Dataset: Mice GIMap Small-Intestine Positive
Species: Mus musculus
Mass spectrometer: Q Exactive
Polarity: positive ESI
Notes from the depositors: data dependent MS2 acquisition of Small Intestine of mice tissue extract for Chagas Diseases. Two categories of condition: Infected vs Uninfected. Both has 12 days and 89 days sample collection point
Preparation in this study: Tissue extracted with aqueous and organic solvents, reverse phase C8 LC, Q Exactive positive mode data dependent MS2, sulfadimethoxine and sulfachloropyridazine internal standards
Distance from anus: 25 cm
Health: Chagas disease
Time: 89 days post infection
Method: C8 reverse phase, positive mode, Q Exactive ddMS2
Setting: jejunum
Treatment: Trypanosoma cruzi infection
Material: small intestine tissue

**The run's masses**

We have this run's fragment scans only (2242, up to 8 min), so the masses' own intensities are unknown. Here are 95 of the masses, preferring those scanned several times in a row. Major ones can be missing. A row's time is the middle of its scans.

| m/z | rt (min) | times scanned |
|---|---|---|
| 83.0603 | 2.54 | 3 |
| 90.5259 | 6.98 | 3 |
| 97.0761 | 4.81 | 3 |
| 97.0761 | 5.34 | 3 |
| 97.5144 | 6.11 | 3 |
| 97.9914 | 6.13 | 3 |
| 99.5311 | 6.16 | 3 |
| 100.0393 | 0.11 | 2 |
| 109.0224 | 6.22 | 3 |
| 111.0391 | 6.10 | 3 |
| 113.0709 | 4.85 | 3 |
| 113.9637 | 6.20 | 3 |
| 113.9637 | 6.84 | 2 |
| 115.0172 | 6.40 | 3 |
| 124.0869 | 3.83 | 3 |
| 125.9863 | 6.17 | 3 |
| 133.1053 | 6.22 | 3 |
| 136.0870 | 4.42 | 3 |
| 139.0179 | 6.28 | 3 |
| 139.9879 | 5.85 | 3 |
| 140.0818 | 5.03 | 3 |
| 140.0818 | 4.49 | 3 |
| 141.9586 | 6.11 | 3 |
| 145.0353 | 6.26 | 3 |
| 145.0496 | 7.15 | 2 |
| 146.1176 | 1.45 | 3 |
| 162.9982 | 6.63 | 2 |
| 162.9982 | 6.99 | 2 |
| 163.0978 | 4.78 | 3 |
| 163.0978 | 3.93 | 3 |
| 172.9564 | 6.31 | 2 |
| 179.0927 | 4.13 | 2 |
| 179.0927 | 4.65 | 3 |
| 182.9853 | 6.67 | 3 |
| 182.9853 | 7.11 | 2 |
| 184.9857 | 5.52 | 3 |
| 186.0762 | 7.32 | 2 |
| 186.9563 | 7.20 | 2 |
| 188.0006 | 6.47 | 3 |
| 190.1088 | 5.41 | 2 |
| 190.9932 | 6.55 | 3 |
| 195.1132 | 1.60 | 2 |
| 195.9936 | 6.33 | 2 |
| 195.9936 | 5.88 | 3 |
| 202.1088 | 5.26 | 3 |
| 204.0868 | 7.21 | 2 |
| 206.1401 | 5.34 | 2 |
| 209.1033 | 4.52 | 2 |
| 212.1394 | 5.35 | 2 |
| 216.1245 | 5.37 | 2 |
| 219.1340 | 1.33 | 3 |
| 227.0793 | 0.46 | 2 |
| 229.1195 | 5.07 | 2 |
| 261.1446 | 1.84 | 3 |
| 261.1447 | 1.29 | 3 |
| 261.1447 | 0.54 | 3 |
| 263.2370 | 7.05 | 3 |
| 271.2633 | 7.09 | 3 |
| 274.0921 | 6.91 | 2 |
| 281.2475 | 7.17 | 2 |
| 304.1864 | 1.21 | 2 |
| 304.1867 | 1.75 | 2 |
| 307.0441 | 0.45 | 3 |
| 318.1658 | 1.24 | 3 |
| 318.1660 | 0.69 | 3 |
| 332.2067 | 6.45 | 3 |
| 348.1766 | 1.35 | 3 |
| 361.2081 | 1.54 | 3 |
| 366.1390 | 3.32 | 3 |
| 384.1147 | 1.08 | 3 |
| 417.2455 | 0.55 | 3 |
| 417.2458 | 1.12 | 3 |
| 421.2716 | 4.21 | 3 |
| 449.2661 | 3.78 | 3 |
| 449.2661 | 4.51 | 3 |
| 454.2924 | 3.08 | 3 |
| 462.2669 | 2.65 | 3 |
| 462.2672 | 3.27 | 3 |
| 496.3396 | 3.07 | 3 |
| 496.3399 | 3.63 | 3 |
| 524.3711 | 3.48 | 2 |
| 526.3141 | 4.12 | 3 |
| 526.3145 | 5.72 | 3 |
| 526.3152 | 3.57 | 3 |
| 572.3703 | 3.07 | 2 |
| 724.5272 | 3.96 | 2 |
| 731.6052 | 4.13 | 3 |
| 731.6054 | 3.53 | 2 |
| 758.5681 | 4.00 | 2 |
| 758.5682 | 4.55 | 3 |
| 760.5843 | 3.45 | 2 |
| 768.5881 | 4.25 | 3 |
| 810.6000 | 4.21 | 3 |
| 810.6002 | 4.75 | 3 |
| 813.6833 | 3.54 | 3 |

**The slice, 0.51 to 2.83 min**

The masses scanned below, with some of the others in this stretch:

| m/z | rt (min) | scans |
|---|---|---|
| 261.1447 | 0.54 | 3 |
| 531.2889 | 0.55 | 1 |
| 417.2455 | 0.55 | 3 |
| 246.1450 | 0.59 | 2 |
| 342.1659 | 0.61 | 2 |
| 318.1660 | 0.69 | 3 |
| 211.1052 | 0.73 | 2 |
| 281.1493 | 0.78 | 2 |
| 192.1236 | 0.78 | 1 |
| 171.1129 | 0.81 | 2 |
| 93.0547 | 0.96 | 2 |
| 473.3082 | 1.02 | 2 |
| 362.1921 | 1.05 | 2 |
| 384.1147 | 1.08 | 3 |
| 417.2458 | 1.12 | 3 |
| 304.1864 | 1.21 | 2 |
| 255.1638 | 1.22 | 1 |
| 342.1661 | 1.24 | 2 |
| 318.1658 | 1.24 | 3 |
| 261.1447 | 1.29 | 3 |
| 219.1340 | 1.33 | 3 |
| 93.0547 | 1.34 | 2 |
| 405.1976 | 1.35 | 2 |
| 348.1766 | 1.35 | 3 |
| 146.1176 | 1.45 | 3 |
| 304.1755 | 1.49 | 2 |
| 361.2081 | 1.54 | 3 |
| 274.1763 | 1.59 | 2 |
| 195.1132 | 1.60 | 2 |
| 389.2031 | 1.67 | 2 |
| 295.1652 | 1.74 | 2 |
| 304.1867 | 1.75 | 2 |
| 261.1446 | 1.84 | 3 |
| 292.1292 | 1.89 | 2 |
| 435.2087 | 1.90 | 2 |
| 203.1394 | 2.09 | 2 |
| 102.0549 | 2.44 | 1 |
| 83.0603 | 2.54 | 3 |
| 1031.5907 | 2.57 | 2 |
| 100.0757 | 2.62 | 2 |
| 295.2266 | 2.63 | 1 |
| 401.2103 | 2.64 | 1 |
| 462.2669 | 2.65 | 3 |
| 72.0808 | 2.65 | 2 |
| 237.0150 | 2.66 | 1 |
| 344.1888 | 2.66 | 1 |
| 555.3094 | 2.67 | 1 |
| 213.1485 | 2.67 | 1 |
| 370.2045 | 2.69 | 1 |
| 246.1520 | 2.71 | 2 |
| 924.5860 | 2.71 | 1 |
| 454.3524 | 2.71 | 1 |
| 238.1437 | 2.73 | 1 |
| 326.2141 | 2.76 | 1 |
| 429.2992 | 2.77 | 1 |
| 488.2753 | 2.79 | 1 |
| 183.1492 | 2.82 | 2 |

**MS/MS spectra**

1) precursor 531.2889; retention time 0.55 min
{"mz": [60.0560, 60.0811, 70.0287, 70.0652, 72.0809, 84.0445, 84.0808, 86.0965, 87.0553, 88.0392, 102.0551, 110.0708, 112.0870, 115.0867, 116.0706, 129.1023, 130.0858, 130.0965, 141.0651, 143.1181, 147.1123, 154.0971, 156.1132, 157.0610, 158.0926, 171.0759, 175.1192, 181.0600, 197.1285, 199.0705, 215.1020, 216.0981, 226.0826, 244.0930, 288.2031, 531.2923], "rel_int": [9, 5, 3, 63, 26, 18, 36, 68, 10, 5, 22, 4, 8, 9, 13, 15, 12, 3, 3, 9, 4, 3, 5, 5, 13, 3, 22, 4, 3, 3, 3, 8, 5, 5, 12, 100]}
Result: By mass alone: 102.0551 C4H8NO2+, 86.0965 C5H12N+, 84.0808 C5H10N+, 72.0809 C4H10N+, 70.0652 C4H8N+. Often a marker: 86.0965 (leucine or isoleucine immonium), 84.0808 (lysine or pipecolate immonium), 70.0652 (proline immonium); isomers are possible.

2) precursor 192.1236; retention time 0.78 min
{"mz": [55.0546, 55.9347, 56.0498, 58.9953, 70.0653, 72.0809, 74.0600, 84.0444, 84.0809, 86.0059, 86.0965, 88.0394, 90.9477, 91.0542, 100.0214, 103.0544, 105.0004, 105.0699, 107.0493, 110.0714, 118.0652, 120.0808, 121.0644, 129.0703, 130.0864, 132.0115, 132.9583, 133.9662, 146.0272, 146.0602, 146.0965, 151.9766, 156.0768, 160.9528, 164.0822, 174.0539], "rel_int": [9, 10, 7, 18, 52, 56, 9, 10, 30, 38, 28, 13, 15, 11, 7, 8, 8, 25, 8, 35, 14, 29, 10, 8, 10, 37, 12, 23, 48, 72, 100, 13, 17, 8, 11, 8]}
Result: Tentative composition C8H18NO4+. This ion alone may not settle the call. Much of the strong signal is not assigned to this ion.

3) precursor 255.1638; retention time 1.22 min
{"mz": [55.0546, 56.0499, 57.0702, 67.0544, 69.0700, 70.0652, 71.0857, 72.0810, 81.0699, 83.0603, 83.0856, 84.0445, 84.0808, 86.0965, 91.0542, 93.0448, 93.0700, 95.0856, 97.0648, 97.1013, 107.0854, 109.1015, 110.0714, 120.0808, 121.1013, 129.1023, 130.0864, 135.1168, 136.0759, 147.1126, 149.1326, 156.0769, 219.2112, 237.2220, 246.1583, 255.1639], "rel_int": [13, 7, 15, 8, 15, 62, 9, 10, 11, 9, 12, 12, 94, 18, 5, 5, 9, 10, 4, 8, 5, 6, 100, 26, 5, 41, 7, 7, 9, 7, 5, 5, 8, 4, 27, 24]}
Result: By mass alone: 120.0808 C8H10N+, 110.0714 C5H8N3+, 86.0965 C5H12N+, 84.0808 C5H10N+, 70.0652 C4H8N+. Often a marker: 120.0808 (phenylalanine immonium), 110.0714 (histidine immonium), 86.0965 (leucine or isoleucine immonium); isomers are possible.

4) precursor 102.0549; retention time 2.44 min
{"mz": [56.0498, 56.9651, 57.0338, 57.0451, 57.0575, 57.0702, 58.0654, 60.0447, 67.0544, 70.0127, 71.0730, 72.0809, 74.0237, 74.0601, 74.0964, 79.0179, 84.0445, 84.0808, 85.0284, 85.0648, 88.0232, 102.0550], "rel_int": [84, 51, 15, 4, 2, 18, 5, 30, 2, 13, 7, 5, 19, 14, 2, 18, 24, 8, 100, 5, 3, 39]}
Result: Neutral losses: NH3 to 85.0284, H2O to 84.0445, C2H2O to 60.0447, CH2O2 to 56.0498. Assigned ions: 85.0284 C4H5O2+, 60.0447 C2H6NO+, 56.0498 C3H6N+. Ion C4H8NO2+, likely [M+H]+ of C4H7NO2; structure open.

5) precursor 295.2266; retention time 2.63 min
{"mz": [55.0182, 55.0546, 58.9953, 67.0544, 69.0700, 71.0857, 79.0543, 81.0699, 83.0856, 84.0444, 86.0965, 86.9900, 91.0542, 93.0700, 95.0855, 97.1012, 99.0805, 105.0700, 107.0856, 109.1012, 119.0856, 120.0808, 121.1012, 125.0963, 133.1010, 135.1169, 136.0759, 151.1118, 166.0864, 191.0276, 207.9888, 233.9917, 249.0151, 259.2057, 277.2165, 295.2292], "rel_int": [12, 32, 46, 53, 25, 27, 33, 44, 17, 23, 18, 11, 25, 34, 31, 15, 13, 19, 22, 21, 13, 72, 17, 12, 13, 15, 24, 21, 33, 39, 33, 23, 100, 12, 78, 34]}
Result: Neutral losses: H2O to 277.2165, 2 H2O to 259.2057. By mass alone: 93.0700 C7H9+, 81.0699 C6H9+, 79.0543 C6H7+, 67.0544 C5H7+, 55.0546 C4H7+.

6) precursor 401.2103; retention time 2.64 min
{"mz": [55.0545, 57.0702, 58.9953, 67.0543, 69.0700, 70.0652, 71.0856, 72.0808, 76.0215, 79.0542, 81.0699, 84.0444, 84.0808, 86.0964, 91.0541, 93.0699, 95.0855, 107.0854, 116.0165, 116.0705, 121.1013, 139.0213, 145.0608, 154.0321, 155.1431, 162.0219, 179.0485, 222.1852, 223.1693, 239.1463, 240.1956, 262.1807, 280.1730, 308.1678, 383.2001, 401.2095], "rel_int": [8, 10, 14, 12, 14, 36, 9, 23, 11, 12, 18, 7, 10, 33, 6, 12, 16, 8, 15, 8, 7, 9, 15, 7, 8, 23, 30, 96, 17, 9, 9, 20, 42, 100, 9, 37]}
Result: Ion C19H33N2O5S+, likely [M+H]+ of C19H32N2O5S; structure open. Likely class: Carboxylic acids and derivatives. A better scan would help confirm this.

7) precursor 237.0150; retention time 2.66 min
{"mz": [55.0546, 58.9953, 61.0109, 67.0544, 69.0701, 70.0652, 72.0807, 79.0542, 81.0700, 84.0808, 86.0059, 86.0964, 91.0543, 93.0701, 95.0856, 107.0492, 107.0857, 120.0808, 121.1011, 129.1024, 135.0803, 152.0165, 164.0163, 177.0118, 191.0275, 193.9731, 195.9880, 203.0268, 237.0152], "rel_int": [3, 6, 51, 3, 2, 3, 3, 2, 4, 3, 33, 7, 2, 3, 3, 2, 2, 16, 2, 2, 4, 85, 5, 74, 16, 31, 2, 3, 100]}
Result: Fragments: 177.0118 C8H5N2OS+, 152.0165 C7H6NOS+. Tentatively 2-(4,5-dihydro-1,3-thiazol-2-yl)-1,3-benzothiazol-6-ol, Oc1ccc2nc(C3=NCCS3)sc2c1 (C10H8N2OS2, [M+H]+). Likely class: Benzothiazoles.
Ranked candidates for C10H8N2OS2 [M+H]+:
2-(4,5-dihydro-1,3-thiazol-2-yl)-1,3-benzothiazol-6-ol, Oc1ccc2nc(C3=NCCS3)sc2c1 (50%)
2-(4,5-dihydro-1,3-thiazol-2-yl)-1,2-benzothiazol-3-one, O=c1c2ccccc2sn1C1=NCCS1 (4%)
2-(4,5-dihydro-1,3-thiazol-2-yl)-1,3-benzothiazol-4-ol, Oc1cccc2sc(C3=NCCS3)nc12 (4%)
something else (42%)

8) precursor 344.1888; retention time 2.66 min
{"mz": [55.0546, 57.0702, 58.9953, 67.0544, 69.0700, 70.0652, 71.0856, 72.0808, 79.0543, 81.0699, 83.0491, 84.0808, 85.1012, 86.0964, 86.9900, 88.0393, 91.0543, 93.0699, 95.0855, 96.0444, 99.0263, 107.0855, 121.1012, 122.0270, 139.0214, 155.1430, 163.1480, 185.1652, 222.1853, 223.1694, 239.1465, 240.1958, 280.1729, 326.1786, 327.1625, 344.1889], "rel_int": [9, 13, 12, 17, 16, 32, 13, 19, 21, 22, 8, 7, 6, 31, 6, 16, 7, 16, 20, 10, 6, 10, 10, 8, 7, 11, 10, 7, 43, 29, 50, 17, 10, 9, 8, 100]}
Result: Neutral losses: NH3 to 327.1625, H2O to 326.1786, CH2O2 + H2O to 280.1729. Ion C17H30NO4S+, likely [M+H]+ of C17H29NO4S; structure open. A better scan would help confirm this.

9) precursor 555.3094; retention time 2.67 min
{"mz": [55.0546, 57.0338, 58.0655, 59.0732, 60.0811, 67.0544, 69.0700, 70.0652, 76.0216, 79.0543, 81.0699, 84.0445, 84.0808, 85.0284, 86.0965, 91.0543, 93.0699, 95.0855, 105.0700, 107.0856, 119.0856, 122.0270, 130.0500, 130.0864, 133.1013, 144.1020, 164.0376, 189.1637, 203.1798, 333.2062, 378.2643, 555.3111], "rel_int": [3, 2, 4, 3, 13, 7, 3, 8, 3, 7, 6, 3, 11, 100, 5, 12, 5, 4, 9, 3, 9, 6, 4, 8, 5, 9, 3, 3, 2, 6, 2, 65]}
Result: Candidate ion formulas, none certain: C28H47N2O7S+, score 0.57. Assuming C28H47N2O7S+: assigned ions: 85.0284 C4H5O2+, 60.0811 C3H10N+.

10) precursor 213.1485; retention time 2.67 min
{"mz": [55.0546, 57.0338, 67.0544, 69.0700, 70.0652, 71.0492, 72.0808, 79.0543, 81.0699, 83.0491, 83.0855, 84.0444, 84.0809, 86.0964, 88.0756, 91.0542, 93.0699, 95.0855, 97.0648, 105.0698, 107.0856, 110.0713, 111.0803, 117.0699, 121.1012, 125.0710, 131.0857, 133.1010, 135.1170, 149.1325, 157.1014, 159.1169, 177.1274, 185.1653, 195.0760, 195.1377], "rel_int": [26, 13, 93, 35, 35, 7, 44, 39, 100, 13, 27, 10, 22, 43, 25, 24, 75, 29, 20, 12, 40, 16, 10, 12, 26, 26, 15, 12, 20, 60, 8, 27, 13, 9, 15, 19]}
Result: Neutral losses: H2O to 195.1377, 2 H2O to 177.1274, 3 H2O to 159.1169, CH2O2 + H2O to 149.1325. By mass alone: 149.1325 C11H17+, 107.0856 C8H11+, 93.0699 C7H9+, 81.0699 C6H9+, 67.0544 C5H7+.

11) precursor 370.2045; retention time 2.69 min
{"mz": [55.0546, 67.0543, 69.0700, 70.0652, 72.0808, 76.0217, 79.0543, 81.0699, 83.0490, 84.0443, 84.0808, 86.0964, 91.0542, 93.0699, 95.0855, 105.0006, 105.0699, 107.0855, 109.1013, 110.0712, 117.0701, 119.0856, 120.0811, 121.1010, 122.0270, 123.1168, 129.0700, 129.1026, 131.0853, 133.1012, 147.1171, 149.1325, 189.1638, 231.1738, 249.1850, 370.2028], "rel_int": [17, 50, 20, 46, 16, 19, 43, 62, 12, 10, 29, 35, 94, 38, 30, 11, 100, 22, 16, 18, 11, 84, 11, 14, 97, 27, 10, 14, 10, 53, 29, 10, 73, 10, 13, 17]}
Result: Peaks explained: 122.0270 C3H8NO2S+, 105.0699 C8H9+. Ion C19H32NO4S+, likely [M+H]+ of C19H31NO4S; structure open.
Ranked candidates for C19H31NO4S [M+H]+:
CCCCCCCC=CC=CC=CC(CC(=O)O)SCC(N)C(=O)O (in silico) (14%)
something else (86%)

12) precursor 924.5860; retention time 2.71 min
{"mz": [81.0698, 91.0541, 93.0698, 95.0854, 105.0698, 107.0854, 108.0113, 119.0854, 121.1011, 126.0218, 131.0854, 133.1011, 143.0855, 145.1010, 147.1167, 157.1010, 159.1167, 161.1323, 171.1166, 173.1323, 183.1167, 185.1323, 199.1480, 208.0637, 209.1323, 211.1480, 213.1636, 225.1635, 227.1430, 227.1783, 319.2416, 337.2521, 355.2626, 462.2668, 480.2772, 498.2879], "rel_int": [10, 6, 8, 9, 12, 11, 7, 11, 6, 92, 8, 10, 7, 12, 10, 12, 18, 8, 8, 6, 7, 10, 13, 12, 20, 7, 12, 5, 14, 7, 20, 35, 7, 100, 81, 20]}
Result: By mass alone: 159.1167 C12H15+, 157.1010 C12H13+, 145.1010 C11H13+, 119.0854 C9H11+, 105.0698 C8H9+.

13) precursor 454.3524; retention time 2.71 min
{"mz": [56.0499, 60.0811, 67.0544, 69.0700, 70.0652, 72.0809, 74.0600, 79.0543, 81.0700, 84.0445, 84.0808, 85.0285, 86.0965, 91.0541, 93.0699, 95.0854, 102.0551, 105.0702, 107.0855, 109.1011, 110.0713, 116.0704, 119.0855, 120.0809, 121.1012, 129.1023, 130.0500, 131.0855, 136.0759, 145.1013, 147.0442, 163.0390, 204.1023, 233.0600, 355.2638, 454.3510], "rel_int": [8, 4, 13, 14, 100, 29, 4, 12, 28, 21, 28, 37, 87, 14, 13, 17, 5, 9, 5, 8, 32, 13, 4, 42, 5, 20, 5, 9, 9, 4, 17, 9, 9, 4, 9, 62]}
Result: Candidate ion formulas, none certain: C26H48NO5+, score 0.86. Assuming C26H48NO5+: fragments: 147.0442 C9H7O2+, 95.0854 C7H11+, 91.0541 C7H7+, 85.0285 C4H5O2+, 81.0700 C6H9+, 69.0700 C5H9+.

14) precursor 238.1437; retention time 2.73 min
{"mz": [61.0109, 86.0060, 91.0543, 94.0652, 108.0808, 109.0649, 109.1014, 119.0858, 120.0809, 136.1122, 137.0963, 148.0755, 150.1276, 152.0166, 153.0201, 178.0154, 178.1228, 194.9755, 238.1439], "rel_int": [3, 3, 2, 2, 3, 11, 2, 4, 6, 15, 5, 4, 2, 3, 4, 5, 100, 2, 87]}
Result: Neutral losses: C2H4O2 to 178.1228. Peaks explained: 178.1228 C11H16NO+, 136.1122 C9H14N+, 120.0809 C8H10N+, 109.0649 C7H9O+. Ion C13H20NO3+, likely [M+H]+ of C13H19NO3; structure open.

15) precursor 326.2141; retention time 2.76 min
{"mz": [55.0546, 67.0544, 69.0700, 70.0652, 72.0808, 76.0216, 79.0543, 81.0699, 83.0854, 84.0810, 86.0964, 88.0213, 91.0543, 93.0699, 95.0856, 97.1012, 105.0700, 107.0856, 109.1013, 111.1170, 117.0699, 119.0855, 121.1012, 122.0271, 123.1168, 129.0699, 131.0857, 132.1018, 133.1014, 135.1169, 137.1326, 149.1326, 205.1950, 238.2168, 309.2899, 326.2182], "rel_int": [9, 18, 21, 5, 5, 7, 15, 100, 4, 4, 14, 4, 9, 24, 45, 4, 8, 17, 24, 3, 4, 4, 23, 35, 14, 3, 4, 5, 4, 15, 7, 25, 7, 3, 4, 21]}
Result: Tentatively S-farnesylcysteine, CC(C)=CCCC(C)=CCCC(C)=CCSCC(N)C(=O)O (C18H31NO2S, [M+H]+). Likely class: Prenol lipids.
Ranked candidates for C18H31NO2S [M+H]+:
S-farnesylcysteine, CC(C)=CCCC(C)=CCCC(C)=CCSCC(N)C(=O)O (69%)
CC(C)=CCCC(C)=CCCC(C)=CCNC(CS)C(=O)O (8%)
something else (23%)

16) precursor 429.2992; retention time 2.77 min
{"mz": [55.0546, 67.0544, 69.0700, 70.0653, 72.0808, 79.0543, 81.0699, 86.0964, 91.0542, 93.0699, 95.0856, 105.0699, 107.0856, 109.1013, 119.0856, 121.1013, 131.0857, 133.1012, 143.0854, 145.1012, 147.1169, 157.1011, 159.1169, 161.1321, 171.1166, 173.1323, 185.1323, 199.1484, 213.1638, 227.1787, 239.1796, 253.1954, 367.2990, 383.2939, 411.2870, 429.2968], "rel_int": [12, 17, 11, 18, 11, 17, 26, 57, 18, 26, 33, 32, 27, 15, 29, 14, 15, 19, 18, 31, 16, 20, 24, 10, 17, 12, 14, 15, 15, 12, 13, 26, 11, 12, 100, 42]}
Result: Neutral losses: CH2O2 to 383.2939. By mass alone: 145.1012 C11H13+, 119.0856 C9H11+, 105.0699 C8H9+, 95.0856 C7H11+, 86.0964 C5H12N+. Often a marker: 86.0964 (leucine or isoleucine immonium); isomers are possible. Candidate ion formulas, none certain: C21H42N4O3P+, score 0.38.

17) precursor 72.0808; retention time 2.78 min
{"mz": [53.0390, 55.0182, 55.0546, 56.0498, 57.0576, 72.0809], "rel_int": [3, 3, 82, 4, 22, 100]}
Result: Neutral losses: NH3 to 55.0546. Assigned product ions: 56.0498 C3H6N+, 55.0546 C4H7+. Ion formula C4H10N+; adduct and structure open.

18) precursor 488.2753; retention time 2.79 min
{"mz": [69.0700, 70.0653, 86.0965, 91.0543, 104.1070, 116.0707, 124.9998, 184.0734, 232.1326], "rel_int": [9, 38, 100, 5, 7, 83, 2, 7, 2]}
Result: Assigned product ions: 116.0707 C5H10NO2+, 86.0965 C5H12N+, 70.0653 C4H8N+. Tentative composition C26H38N3O6+. Likely class: Carboxylic acids and derivatives.

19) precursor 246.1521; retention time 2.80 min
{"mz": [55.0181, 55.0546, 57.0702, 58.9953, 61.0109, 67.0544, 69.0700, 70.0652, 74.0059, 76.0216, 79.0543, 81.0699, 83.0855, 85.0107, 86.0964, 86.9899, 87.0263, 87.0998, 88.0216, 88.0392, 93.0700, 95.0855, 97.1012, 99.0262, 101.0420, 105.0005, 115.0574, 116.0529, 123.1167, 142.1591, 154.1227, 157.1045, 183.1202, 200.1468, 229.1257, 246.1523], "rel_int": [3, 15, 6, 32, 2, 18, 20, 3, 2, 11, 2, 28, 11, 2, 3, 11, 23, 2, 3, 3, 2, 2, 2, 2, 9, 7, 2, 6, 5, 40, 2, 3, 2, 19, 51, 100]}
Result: Neutral losses: NH3 to 229.1257, CH2O2 to 200.1468. Assigned product ions: 229.1257 C12H21O2S+, 142.1591 C9H20N+, 81.0699 C6H9+, 58.9953 C2H3S+. Likely 2-octyl-1,3-thiazolidine-4-carboxylic acid, CCCCCCCCC1NC(C(=O)O)CS1 (C12H23NO2S, [M+H]+). Likely class: Carboxylic acids and derivatives.
Ranked candidates for C12H23NO2S [M+H]+:
2-octyl-1,3-thiazolidine-4-carboxylic acid, CCCCCCCCC1NC(C(=O)O)CS1 (70%)
something else (30%)

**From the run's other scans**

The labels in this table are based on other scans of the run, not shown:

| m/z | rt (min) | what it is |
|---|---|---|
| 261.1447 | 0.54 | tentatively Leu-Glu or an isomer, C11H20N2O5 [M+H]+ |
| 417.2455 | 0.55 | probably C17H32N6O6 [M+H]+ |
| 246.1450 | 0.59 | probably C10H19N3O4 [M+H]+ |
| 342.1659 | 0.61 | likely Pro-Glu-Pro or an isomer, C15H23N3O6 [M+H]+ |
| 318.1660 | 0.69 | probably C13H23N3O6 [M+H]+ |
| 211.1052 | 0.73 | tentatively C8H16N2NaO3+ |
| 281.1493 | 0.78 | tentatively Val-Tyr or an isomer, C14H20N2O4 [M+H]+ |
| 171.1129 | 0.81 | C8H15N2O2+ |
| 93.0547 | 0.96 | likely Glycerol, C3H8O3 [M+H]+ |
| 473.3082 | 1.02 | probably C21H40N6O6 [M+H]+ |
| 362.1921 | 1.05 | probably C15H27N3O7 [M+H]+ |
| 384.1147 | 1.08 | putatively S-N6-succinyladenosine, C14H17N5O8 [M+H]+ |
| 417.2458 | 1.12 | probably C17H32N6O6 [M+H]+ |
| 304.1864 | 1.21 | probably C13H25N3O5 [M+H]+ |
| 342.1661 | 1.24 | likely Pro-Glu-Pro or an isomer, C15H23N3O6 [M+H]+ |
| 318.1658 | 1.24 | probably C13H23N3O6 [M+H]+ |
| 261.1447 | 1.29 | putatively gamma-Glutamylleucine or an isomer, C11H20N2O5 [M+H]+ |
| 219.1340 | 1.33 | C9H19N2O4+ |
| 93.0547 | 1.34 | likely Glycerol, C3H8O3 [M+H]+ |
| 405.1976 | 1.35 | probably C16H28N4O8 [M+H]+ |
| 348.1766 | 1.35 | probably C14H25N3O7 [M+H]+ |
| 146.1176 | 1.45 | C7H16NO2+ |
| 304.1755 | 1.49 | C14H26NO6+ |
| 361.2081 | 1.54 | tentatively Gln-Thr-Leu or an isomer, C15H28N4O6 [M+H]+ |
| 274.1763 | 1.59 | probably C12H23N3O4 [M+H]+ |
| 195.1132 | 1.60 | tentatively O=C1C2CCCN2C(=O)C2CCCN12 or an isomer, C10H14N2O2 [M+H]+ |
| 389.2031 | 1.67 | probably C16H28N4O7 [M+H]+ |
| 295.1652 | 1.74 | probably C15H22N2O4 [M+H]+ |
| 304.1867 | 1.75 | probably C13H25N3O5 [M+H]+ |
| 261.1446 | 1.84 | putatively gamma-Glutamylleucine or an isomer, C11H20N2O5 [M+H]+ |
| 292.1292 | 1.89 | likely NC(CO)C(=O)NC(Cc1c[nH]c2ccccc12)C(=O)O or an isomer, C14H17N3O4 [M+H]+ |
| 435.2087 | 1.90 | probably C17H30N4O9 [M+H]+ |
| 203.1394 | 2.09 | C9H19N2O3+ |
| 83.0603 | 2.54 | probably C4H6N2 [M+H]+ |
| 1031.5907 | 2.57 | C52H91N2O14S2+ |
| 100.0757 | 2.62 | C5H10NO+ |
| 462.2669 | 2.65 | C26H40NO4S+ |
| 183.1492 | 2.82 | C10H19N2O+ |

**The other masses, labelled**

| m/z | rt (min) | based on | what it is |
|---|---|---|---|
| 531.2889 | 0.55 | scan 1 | not assigned |
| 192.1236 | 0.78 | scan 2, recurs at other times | tentatively C8H18NO4+ (the spectrum may be mixed) (perhaps background, or a peak's tail) |
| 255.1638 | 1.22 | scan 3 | not assigned |
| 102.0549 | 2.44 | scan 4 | probably C4H7NO2 [M+H]+ |
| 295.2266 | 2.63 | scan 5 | not assigned |
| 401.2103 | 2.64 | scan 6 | probably C19H32N2O5S [M+H]+ |
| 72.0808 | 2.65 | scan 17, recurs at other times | C4H10N+ (perhaps background, or a peak's tail) |
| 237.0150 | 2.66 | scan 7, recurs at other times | tentatively 2-(4,5-dihydro-1,3-thiazol-2-yl)-1,3-benzothiazol-6-ol, C10H8N2OS2 [M+H]+ (perhaps background, or a peak's tail) |
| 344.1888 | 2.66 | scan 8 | probably C17H29NO4S [M+H]+ |
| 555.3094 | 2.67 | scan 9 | not assigned |
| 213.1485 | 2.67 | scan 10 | not assigned |
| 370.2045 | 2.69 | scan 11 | probably C19H31NO4S [M+H]+ |
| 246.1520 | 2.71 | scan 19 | likely 2-octyl-1,3-thiazolidine-4-carboxylic acid, C12H23NO2S [M+H]+ |
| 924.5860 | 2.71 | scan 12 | not assigned |
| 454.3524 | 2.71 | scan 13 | not assigned |
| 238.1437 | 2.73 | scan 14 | probably C13H19NO3 [M+H]+ |
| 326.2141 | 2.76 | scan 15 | tentatively S-farnesylcysteine, C18H31NO2S [M+H]+ |
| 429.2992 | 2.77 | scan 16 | not assigned |
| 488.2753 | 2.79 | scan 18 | tentatively C26H38N3O6+ |